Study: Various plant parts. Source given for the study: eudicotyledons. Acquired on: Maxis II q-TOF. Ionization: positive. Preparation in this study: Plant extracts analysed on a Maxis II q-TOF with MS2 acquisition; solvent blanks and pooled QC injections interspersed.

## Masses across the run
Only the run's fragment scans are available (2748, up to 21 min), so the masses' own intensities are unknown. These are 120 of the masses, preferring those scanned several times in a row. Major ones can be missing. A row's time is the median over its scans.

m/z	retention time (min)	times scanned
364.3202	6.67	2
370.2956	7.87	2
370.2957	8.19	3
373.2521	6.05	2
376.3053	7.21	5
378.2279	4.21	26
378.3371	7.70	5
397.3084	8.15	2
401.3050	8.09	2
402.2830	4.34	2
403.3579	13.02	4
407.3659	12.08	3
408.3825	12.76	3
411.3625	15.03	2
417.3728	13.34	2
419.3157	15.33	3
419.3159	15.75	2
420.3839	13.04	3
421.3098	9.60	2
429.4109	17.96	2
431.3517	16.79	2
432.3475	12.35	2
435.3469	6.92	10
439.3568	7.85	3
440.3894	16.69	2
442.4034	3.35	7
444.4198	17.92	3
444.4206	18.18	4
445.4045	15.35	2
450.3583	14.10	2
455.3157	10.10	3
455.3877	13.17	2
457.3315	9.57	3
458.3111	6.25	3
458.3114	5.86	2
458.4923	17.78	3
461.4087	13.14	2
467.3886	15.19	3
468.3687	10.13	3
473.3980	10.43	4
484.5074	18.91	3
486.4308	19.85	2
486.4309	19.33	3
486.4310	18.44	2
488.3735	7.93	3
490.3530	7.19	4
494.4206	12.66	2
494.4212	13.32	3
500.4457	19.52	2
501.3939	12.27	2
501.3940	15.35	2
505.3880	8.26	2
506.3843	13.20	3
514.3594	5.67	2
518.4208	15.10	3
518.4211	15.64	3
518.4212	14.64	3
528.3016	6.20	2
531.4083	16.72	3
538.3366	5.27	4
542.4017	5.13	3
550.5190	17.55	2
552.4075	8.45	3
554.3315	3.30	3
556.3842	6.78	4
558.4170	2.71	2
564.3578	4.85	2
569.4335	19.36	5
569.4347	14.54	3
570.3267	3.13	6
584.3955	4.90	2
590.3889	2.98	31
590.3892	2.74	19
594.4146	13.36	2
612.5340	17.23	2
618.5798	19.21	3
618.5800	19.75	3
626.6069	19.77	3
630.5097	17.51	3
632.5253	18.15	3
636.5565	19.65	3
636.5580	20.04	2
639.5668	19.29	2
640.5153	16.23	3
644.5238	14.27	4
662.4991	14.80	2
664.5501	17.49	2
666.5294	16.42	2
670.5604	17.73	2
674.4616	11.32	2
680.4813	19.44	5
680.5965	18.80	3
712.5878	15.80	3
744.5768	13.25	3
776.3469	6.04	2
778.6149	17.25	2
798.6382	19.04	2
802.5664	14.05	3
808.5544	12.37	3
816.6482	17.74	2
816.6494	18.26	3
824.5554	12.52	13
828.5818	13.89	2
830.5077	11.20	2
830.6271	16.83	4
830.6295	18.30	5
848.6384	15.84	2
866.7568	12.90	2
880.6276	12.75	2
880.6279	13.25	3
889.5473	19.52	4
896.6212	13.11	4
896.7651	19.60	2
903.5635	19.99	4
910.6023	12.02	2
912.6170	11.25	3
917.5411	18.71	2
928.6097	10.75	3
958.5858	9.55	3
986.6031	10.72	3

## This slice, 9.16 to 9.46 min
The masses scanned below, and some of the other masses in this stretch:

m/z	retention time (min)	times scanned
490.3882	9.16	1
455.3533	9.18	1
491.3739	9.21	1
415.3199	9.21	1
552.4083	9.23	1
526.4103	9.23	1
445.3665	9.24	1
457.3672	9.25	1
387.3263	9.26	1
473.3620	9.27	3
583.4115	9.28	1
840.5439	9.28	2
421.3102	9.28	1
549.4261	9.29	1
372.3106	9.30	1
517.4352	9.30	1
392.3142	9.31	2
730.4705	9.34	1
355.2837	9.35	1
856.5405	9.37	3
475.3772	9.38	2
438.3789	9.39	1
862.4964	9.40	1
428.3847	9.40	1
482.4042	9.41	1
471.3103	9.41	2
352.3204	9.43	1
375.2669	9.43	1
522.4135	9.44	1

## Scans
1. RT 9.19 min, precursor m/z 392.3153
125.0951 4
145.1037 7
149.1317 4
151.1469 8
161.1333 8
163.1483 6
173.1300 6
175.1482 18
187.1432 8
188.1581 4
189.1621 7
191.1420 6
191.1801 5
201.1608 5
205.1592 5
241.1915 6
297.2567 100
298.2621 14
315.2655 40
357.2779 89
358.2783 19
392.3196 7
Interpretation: Composition C24H42NO3+; not identified further.
Annotated peaks:
- 392.3196 = C24H42NO3+ precursor
- 357.2779 = C24H37O2+ (H2O + NH3 lost)
- 297.2567 = C22H33+
- 205.1592 = C14H21O+
- 191.1801 = C14H23+
- 191.1420 = C13H19O+
- 125.0951 = C8H13O+

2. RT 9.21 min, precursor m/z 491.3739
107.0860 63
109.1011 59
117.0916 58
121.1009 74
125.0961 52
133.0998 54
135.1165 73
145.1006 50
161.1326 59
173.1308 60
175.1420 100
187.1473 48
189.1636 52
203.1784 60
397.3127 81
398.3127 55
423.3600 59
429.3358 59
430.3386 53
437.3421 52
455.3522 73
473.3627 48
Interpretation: Tentative composition C30H51O5+.
Annotated peaks:
- 473.3627 = C30H49O4+ (H2O lost)
- 455.3522 = C30H47O3+ (2 H2O lost)
- 437.3421 = C30H45O2+ (3 H2O lost)
- 429.3358 = C28H45O3+ (C2H6O2 lost)
- 189.1636 = C14H21+
- 187.1473 = C14H19+
- 145.1006 = C11H13+
- 125.0961 = C8H13O+
- 117.0916 = C6H13O2+
- 109.1011 = C8H13+
- 107.0860 = C8H11+

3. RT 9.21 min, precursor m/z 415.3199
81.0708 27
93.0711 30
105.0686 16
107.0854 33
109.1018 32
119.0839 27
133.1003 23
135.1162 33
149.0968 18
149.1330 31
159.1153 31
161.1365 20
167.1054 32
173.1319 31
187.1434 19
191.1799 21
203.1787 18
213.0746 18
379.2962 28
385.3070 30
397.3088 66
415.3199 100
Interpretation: Composition C27H43O3+; not identified further.

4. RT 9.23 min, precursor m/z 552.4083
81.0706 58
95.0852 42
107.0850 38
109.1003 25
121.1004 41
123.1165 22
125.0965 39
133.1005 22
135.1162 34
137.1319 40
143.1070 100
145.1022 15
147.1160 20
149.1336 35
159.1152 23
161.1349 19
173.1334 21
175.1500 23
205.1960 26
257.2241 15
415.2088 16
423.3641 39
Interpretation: Small ions: 143.1070 C8H15O2+, 137.1319 C10H17+, 125.0965 C8H13O+, 107.0850 C8H11+, 95.0852 C7H11+, 81.0706 C6H9+.

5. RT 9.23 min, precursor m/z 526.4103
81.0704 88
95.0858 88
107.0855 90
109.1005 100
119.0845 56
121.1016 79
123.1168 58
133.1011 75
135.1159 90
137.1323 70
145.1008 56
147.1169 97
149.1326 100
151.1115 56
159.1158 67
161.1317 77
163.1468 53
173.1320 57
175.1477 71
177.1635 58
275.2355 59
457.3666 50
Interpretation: Ion C30H56NO6+, likely [M+NH4]+ of C30H52O6; structure open.
Annotated peaks:
- 177.1635 = C13H21+
- 173.1320 = C13H17+
- 151.1115 = C10H15O+
- 145.1008 = C11H13+
- 137.1323 = C10H17+
- 119.0845 = C9H11+
- 109.1005 = C8H13+
- 107.0855 = C8H11+
- 95.0858 = C7H11+
- 81.0704 = C6H9+

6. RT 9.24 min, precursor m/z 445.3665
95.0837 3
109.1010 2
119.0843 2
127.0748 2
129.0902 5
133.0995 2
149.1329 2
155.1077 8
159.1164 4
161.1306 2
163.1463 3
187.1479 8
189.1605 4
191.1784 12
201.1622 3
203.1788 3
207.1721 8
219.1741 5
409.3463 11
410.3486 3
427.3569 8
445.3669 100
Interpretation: Composition C29H49O3+; not identified further.

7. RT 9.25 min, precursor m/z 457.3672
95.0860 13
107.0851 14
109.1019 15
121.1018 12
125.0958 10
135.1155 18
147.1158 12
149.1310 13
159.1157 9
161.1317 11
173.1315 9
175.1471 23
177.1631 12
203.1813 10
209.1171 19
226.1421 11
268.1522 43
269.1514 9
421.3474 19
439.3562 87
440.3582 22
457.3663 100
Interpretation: Ion C30H49O3+, likely [M+H]+ of C30H48O3; structure open.
Annotated peaks:
- 457.3663 = C30H49O3+ precursor
- 439.3562 = C30H47O2+ (H2O lost)
- 421.3474 = C30H45O+ (2 H2O lost)
- 209.1171 = C12H17O3+
- 177.1631 = C13H21+
- 173.1315 = C13H17+
- 125.0958 = C8H13O+
- 109.1019 = C8H13+
- 107.0851 = C8H11+
- 95.0860 = C7H11+

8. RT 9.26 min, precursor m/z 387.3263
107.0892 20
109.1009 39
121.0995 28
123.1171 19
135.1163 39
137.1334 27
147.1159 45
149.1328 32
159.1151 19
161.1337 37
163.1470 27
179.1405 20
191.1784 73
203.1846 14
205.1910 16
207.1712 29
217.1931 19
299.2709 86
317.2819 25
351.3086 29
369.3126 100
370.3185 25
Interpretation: Small ions: 109.1009 C8H13+.

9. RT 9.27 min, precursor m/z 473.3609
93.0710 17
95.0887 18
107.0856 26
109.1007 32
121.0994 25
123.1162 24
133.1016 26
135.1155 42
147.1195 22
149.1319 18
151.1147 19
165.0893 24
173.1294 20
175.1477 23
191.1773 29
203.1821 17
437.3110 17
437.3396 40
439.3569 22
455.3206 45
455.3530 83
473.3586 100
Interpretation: Mass differences fit 2 H2O to 437.3396. Small ions: 109.1007 C8H13+, 107.0856 C8H11+.

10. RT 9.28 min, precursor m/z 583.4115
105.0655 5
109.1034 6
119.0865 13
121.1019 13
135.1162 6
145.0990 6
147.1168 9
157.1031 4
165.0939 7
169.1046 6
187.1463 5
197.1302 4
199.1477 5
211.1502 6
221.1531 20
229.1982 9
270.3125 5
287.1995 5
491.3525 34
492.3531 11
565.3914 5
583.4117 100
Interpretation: Tentative composition C40H55O3+. A better scan would help confirm this.

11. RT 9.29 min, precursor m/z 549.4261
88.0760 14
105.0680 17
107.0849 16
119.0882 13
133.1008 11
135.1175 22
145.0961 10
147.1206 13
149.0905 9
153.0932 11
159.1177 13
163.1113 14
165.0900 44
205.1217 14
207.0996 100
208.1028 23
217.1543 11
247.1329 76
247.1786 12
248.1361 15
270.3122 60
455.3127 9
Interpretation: Small ions: 107.0849 C8H11+, 88.0760 C4H10NO+.

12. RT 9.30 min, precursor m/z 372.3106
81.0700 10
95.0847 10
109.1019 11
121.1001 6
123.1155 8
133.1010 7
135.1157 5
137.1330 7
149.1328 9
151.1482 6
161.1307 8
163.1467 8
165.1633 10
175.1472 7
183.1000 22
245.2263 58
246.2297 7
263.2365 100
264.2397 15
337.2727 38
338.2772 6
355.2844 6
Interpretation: Lipid MG 18:2 (C21H38O4, [M+NH4]+); chains and positions are not fixed.
Annotated peaks:
- 355.2844 = C21H39O4+ (NH3 lost)
- 337.2727 = C21H37O3+ (H2O + NH3 lost)
- 263.2365 = C18H31O+
- 245.2263 = C18H29+
- 165.1633 = C12H21+
- 151.1482 = C11H19+
- 137.1330 = C10H17+
- 109.1019 = C8H13+
- 95.0847 = C7H11+
- 81.0700 = C6H9+

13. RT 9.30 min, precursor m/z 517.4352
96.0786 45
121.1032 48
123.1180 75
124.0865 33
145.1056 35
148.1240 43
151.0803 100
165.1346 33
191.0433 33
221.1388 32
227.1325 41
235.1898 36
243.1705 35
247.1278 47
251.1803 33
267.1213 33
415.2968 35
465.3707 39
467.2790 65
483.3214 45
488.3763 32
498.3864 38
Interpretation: Composition C32H57N2O3+; not identified further. Another ion of the same compound would help confirm this.

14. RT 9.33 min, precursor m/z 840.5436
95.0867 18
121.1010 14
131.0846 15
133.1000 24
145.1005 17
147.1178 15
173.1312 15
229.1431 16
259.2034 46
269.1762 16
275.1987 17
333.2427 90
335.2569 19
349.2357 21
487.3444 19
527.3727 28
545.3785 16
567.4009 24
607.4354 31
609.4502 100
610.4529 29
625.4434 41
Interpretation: Small ions: 145.1005 C11H13+.

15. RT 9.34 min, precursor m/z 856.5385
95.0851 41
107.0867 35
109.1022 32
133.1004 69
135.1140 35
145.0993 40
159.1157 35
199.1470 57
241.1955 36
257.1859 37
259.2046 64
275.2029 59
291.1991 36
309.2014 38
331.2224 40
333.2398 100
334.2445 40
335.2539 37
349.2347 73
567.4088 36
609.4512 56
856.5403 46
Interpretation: Small ions: 95.0851 C7H11+.

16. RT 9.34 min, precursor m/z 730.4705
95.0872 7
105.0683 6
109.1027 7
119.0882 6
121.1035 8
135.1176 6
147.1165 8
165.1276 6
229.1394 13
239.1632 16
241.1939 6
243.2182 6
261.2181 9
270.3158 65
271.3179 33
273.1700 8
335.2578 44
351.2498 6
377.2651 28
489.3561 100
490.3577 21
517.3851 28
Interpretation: Small ions: 165.1276 C11H17O+.

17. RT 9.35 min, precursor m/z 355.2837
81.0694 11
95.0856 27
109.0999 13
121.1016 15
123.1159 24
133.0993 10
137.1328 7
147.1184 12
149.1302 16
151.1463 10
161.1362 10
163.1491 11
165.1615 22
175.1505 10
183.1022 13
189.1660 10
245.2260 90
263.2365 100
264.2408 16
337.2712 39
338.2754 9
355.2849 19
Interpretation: Comes out with scan 12, and together they fit one molecule, C21H38O4, as [M+NH4]+ there and [M+H]+ here. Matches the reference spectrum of MG 18:2: C21H38O4, ion [M+H]+. Belongs to monoacylglycerol.
Annotated peaks:
- 355.2849 = C21H39O4+ precursor
- 263.2365 = C18H31O+ (C3H8O3 lost)
- 245.2260 = C18H29+
- 137.1328 = C10H17+
- 95.0856 = C7H11+
- 81.0694 = C6H9+

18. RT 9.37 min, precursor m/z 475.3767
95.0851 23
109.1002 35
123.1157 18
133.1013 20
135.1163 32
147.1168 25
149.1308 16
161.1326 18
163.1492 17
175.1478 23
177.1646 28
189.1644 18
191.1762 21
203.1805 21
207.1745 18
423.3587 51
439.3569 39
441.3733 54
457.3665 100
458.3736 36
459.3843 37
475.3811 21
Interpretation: Composition C30H51O4+; not identified further. Likely class: Prenol lipids.
Annotated peaks:
- 475.3811 = C30H51O4+ precursor
- 458.3736 = C30H50O3+•
- 457.3665 = C30H49O3+ (H2O lost)
- 439.3569 = C30H47O2+ (2 H2O lost)
- 207.1745 = C14H23O+
- 189.1644 = C14H21+
- 177.1646 = C13H21+
- 109.1002 = C8H13+
- 95.0851 = C7H11+

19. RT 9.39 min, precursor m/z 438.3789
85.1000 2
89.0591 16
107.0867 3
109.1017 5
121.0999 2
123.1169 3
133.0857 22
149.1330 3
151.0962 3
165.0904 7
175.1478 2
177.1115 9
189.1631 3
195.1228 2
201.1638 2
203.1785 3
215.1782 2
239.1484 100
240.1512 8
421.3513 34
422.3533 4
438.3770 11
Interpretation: Ion C23H52NO6+, likely [M+NH4]+ of C23H48O6; structure open. Likely class: Organooxygen compounds.
Annotated peaks:
- 438.3770 = C23H52NO6+ precursor
- 421.3513 = C23H49O6+ (NH3 lost)
- 239.1484 = C10H23O6+
- 165.0904 = C10H13O2+
- 109.1017 = C8H13+
Ranked candidates for C23H48O6 [M+NH4]+:
- 2-[2-[2-[2-(2-tridecoxyethoxy)ethoxy]ethoxy]ethoxy]ethanol, CCCCCCCCCCCCCOCCOCCOCCOCCOCCO 16%
- CCCCCCCCCCCC(C)OCCOCCOCCOCCOCCO (in silico) 12%
- something else 72%

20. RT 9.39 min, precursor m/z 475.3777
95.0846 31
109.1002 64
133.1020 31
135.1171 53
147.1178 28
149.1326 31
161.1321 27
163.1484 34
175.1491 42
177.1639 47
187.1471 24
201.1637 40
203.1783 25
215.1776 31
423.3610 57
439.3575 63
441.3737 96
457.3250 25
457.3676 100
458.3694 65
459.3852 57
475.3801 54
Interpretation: Composition C30H51O4+; not identified further.
Annotated peaks:
- 475.3801 = C30H51O4+ precursor
- 457.3676 = C30H49O3+ (H2O lost)
- 439.3575 = C30H47O2+ (2 H2O lost)
- 201.1637 = C15H21+
- 177.1639 = C13H21+
- 109.1002 = C8H13+
- 95.0846 = C7H11+

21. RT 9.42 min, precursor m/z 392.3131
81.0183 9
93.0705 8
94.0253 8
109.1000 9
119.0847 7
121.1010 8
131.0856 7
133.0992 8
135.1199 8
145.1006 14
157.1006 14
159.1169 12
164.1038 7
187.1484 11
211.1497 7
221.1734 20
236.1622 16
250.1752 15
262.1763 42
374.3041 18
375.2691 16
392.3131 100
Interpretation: Ion C22H43NNaO3+, likely [M+Na]+ of C22H43NO3; structure open. Another ion of the same compound would help confirm this.
Annotated peaks:
- 392.3131 = C22H43NNaO3+ precursor
- 374.3041 = C22H41NNaO2+ (H2O lost)
- 236.1622 = C12H23NNaO2+
- 187.1484 = C14H19+
- 164.1038 = C8H15NNaO+
- 157.1006 = C12H13+
- 145.1006 = C11H13+
- 131.0856 = C10H11+
- 119.0847 = C9H11+
- 93.0705 = C7H9+

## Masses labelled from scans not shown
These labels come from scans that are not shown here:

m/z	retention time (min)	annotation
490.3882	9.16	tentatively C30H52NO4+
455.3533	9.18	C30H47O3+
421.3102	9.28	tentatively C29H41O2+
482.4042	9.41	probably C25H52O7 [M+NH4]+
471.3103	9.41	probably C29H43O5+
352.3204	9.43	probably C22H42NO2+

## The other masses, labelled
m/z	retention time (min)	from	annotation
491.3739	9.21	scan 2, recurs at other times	tentatively C30H51O5+ (perhaps background, or a peak's tail)
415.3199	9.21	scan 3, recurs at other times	probably C27H43O3+ (perhaps background, or a peak's tail)
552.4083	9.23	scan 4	not assigned
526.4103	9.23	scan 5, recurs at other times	probably C30H52O6 [M+NH4]+ (perhaps background, or a peak's tail)
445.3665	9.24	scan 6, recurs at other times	probably C29H49O3+ (perhaps background, or a peak's tail)
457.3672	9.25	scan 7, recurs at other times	probably C30H48O3 [M+H]+ (perhaps background, or a peak's tail)
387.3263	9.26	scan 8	not assigned
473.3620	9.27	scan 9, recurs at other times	not assigned (perhaps background, or a peak's tail)
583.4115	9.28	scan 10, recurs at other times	tentatively C40H55O3+ (perhaps background, or a peak's tail)
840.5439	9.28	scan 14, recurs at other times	not assigned (perhaps background, or a peak's tail)
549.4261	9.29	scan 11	not assigned
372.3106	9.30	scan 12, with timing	probably [M+NH4]+ of the molecule that gives 355.2837 (putatively MG 18:2)
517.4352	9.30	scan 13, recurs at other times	probably C32H57N2O3+ (perhaps background, or a peak's tail)
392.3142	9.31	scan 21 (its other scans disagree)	probably C22H43NO3 [M+Na]+
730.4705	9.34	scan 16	not assigned
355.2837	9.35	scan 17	putatively MG 18:2, C21H38O4 [M+H]+
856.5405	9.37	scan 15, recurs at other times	not assigned (perhaps background, or a peak's tail)
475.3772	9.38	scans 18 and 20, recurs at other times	C30H51O4+ (perhaps background, or a peak's tail)
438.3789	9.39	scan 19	probably C23H48O6 [M+NH4]+
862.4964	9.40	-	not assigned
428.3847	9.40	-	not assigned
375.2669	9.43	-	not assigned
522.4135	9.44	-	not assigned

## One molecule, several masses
- At 9.35 min, 2 masses probably come from one molecule, putatively MG 18:2 (C21H38O4): 355.2837 [M+H]+ and 372.3106 [M+NH4]+.